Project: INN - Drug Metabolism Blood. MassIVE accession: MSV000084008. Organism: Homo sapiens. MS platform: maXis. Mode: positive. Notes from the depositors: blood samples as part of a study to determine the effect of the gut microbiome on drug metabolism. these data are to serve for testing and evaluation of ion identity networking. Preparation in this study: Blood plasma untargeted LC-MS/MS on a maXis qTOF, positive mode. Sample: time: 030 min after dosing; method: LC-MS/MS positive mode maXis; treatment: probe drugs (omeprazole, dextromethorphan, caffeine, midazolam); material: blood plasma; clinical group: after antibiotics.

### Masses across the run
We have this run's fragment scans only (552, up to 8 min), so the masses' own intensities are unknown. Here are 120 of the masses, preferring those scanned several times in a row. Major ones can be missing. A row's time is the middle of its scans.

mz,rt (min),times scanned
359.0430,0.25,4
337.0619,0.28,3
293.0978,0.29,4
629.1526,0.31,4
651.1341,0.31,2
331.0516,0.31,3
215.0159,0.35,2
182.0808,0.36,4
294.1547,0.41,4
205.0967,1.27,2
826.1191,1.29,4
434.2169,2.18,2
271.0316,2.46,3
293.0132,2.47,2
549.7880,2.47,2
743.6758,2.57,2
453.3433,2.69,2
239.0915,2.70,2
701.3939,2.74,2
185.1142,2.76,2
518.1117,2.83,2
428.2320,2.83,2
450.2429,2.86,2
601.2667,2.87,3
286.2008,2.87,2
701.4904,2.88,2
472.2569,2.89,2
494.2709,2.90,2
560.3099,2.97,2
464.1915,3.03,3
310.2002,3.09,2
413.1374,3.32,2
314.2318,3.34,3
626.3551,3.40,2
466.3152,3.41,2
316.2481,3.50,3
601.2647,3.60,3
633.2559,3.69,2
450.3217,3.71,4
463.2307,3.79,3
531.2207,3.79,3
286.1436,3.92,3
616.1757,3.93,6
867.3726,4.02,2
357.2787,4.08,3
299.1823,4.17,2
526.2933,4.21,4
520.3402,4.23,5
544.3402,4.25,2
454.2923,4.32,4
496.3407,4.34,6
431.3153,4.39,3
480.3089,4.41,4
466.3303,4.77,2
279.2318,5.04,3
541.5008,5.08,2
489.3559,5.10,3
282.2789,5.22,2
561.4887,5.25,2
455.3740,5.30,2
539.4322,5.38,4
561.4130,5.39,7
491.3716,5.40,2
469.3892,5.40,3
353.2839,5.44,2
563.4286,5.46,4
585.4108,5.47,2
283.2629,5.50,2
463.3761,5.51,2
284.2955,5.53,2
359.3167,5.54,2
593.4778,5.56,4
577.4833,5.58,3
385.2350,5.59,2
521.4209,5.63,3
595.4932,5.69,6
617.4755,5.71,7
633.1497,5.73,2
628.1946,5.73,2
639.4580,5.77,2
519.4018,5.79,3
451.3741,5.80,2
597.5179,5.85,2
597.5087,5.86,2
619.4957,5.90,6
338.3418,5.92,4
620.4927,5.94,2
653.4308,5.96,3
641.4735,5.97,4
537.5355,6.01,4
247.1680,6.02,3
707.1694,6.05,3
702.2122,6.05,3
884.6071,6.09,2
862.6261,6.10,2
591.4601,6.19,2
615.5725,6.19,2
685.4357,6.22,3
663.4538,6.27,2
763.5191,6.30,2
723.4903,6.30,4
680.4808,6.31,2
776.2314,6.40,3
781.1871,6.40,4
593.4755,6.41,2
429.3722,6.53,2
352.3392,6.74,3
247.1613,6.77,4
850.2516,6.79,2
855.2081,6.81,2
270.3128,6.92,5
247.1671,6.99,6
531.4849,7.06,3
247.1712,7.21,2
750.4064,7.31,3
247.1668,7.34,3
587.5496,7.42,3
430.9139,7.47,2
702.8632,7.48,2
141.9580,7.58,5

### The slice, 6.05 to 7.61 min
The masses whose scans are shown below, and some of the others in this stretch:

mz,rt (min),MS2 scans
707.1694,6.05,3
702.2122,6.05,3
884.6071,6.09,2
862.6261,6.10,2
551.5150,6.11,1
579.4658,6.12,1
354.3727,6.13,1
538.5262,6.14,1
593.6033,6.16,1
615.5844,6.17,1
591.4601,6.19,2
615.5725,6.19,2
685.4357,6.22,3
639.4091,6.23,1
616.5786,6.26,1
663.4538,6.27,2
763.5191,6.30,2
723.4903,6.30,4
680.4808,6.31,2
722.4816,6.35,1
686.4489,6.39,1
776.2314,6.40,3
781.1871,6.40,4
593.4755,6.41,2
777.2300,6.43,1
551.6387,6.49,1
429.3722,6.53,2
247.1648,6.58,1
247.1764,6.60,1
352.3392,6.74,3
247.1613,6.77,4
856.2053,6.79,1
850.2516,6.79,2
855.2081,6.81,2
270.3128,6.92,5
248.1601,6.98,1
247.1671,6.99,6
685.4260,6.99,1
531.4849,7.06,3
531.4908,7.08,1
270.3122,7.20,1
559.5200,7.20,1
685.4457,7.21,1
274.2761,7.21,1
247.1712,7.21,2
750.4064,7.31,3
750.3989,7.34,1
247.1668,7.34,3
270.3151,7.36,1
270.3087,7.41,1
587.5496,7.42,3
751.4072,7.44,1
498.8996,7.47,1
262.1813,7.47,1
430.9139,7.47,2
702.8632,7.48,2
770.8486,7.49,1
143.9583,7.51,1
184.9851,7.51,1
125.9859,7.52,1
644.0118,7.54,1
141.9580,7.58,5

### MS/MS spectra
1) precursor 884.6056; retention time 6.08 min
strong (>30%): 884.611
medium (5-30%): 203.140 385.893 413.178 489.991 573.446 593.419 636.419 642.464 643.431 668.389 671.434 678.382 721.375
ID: The ion is C46H87NNaO13+. This ion alone may not settle the call.

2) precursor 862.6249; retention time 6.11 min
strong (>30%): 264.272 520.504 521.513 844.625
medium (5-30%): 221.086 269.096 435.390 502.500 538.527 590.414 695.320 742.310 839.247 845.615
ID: Fragment formulas: 520.504 C34H66NO2+, 502.500 C34H64NO+, 269.096 C20H13O+. Likely the lipid Hex2Cer 34:1;O2 (C46H87NO13, [M+H]+).

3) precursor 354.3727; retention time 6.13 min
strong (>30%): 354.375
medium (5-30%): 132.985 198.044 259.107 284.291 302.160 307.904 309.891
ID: Ion formula probably C23H48NO+. This scan alone may not settle the call.

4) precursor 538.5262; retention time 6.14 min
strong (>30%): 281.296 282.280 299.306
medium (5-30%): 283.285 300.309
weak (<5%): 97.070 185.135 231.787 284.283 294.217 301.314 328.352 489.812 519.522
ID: Ion formula probably C34H68NO3+. This spectrum alone may not be enough to confirm it.

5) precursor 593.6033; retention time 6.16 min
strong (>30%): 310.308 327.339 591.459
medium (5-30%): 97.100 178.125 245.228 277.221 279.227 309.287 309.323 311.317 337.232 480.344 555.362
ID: Ion formula probably C38H77N2O2+. This scan alone may not settle the call.

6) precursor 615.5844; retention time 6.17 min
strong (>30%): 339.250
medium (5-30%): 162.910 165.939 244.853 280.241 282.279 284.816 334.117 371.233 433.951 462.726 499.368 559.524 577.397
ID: Precursor loses C4H8 to 559.524. Ion formula probably C38H76N2NaO2+. This ion alone may not settle the call.

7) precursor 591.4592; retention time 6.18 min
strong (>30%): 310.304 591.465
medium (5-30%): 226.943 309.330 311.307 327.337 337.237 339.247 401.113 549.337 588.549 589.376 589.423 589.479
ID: Ion formula probably C36H63O6+. This scan alone may not settle the call. Some main peaks are unassigned, so the spectrum may be mixed.

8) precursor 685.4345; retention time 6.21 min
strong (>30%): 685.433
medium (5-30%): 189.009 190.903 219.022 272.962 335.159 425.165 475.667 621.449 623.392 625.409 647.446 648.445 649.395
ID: Precursor loses C2H4O2 to 625.409. The ion is C42H63NaO4P+. This ion alone may not settle the call.

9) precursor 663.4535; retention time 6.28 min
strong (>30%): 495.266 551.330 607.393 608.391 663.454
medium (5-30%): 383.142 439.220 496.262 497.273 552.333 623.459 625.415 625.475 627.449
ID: Precursor loses C4H8 to 607.393. C42H64O4P+; most likely C42H63O4P as [M+H]+. No structure assigned. Class: Organic phosphoric acids and derivatives.
Possible structures for C42H63O4P [M+H]+ (probability):
15% Tris(2,4-di-tert-butylphenyl)phosphate, CC(C)(C)c1ccc(OP(=O)(Oc2ccc(C(C)(C)C)cc2C(C)(C)C)Oc2ccc(C(C)(C)C)cc2C(C)(C)C)c(C(C)(C)C)c1
85% something else

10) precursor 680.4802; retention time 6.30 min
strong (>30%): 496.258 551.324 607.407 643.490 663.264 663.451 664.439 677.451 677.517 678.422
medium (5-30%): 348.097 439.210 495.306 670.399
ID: Appears at about the same time as scan 9, and together they fit one molecule, C42H63O4P, as [M+H]+ there and [M+NH4]+ here. So this ion is probably C42H67NO4P+.

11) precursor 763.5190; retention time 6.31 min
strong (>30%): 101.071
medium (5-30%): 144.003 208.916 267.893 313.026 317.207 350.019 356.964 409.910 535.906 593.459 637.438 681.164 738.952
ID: Ion formula probably C42H77NaO8P+. This ion alone may not settle the call.

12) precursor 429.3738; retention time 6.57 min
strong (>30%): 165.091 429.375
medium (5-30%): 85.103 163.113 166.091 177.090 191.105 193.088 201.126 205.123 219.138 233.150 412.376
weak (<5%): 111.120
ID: Fragments: 201.126 C14H17O+, 177.090 C11H13O2+, 165.091 C10H13O2+. Ion formula probably C29H49O2+.

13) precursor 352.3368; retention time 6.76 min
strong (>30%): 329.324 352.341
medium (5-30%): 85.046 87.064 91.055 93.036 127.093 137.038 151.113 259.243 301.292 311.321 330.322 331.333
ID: Unknown.

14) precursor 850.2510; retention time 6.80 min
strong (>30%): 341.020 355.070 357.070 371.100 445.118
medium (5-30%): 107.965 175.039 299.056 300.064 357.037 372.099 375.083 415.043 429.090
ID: Likely siloxane background ion. This scan alone may not settle the call.

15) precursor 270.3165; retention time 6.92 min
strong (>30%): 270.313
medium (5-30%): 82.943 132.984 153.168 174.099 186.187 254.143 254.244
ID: The ion is C18H40N+. This scan alone may not settle the call.

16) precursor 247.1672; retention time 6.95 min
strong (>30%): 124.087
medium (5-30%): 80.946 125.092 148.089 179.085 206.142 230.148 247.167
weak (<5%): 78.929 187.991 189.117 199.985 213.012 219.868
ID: Ion formula probably C12H19N6+. This scan alone may not settle the call.

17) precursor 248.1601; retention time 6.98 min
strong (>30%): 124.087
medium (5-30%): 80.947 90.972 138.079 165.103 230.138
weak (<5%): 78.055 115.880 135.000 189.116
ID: Tentative formulas, best first: C10H22N3O4+, score 0.12.

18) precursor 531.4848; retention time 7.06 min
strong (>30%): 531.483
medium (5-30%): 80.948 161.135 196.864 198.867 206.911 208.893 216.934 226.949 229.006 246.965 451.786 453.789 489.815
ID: The ion is C32H64N2NaO2+. This ion alone may not settle the call.

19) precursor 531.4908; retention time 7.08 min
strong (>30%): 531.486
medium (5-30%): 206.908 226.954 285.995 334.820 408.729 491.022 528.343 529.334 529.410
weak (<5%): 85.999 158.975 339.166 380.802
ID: The ion is C32H64N2NaO2+. This ion alone may not settle the call.

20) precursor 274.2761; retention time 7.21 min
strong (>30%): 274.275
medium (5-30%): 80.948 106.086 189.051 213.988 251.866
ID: Ion formula probably C16H36NO2+.

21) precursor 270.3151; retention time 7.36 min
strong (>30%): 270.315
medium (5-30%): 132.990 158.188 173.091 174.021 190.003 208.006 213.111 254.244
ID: Ion formula probably C18H40N+. This scan alone may not settle the call.

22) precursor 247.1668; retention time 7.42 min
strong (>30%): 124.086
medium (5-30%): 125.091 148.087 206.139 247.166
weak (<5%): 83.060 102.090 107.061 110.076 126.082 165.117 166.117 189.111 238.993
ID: Ion formula probably C12H19N6+. This scan alone may not settle the call.

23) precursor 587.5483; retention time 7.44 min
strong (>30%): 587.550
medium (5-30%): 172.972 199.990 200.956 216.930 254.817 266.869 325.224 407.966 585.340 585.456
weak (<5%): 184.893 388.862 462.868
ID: Ion formula probably C36H72N2NaO2+. This ion alone may not settle the call.

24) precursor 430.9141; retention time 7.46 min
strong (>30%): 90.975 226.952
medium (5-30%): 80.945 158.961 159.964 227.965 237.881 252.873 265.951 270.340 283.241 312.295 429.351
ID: Likely salt cluster ion.

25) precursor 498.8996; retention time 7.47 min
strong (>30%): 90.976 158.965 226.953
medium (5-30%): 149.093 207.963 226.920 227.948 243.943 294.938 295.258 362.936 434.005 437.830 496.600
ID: Likely salt cluster ion.

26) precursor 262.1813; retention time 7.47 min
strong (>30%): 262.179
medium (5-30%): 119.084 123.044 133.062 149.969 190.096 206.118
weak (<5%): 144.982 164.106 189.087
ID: Precursor loses C4H8 to 206.118. Peaks explained: 206.118 C12H16NO2+, 164.106 C10H14NO+, 123.044 C7H7O2+, 119.084 C9H11+. Ion formula probably C16H24NO2+.
Possible structures for C16H23NO2 [M+H]+ (probability):
11% 4-butyl-1,2,3,4a,5,10b-hexahydrochromeno[3,4-b]pyridin-7-ol, CCCCN1CCCC2c3cccc(O)c3OCC21
89% something else

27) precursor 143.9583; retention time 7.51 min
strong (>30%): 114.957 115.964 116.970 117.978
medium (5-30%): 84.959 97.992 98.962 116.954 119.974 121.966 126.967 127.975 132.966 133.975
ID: Likely inorganic or metal-containing ion.

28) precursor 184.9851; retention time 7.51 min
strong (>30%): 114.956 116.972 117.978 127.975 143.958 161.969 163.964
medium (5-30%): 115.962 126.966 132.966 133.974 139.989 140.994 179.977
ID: Likely inorganic or metal-containing ion.

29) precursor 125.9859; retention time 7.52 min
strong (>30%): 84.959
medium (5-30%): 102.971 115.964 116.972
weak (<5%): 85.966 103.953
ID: Likely inorganic or metal-containing ion.

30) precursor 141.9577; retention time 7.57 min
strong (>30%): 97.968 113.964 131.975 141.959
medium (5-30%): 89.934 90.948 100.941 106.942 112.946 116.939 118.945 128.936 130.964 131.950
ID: Likely inorganic or metal-containing ion.

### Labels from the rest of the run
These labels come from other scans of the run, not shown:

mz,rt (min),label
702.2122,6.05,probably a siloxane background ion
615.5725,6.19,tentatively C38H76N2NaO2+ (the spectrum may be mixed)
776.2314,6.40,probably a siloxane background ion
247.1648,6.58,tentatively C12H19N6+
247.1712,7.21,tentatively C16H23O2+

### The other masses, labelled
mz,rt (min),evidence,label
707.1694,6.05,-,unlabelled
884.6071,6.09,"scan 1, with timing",probably [M+Na]+ of the molecule that gives 862.6261 (likely Hex2Cer 34:1;O2)
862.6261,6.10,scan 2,"likely Hex2Cer 34:1;O2, C46H87NO13 [M+H]+"
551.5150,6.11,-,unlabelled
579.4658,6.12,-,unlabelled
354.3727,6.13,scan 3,tentatively C23H48NO+
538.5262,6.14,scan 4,tentatively C34H68NO3+
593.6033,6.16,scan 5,tentatively C38H77N2O2+
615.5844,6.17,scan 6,tentatively C38H76N2NaO2+
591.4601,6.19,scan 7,tentatively C36H63O6+ (the spectrum may be mixed)
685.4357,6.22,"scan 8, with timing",probably [M+Na]+ of the molecule that gives 663.4538 (C42H63O4P)
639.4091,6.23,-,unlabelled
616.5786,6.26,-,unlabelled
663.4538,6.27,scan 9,probably C42H63O4P [M+H]+
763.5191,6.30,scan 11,tentatively C42H77NaO8P+
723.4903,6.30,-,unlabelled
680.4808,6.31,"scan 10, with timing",probably [M+NH4]+ of the molecule that gives 663.4538 (C42H63O4P)
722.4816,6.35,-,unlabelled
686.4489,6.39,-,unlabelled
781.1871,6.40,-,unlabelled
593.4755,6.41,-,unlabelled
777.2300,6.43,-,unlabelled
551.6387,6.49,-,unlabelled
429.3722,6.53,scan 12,tentatively C29H49O2+
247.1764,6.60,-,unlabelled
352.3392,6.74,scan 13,unlabelled
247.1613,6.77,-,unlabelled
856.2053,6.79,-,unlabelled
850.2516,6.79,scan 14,probably a siloxane background ion
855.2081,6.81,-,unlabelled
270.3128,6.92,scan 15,probably C18H40N+
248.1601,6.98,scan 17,unlabelled
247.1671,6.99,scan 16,tentatively C12H19N6+
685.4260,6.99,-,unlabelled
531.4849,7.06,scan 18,probably C32H64N2NaO2+
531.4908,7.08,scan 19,probably C32H64N2NaO2+
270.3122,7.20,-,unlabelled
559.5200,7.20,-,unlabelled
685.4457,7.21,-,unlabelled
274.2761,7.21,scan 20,tentatively C16H36NO2+
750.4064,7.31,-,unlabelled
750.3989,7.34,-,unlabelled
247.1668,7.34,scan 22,tentatively C12H19N6+
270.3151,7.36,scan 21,tentatively C18H40N+
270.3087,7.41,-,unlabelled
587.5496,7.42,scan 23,tentatively C36H72N2NaO2+
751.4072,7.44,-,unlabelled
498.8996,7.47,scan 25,probably a salt cluster ion
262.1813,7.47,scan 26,tentatively C16H24NO2+
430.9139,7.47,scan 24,probably a salt cluster ion
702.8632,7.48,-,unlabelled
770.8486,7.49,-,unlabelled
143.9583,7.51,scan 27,probably an inorganic or metal-containing ion
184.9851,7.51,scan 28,probably an inorganic or metal-containing ion
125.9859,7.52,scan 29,probably an inorganic or metal-containing ion
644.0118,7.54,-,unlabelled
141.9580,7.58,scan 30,probably an inorganic or metal-containing ion

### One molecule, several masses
- At 6.10 min, 2 masses probably come from one molecule, likely Hex2Cer 34:1;O2 (C46H87NO13): 862.6261 [M+H]+ and 884.6071 [M+Na]+.
- At 6.27 min, 3 masses probably come from one molecule, C42H63O4P: 663.4538 [M+H]+, 685.4357 [M+Na]+ and 680.4808 [M+NH4]+.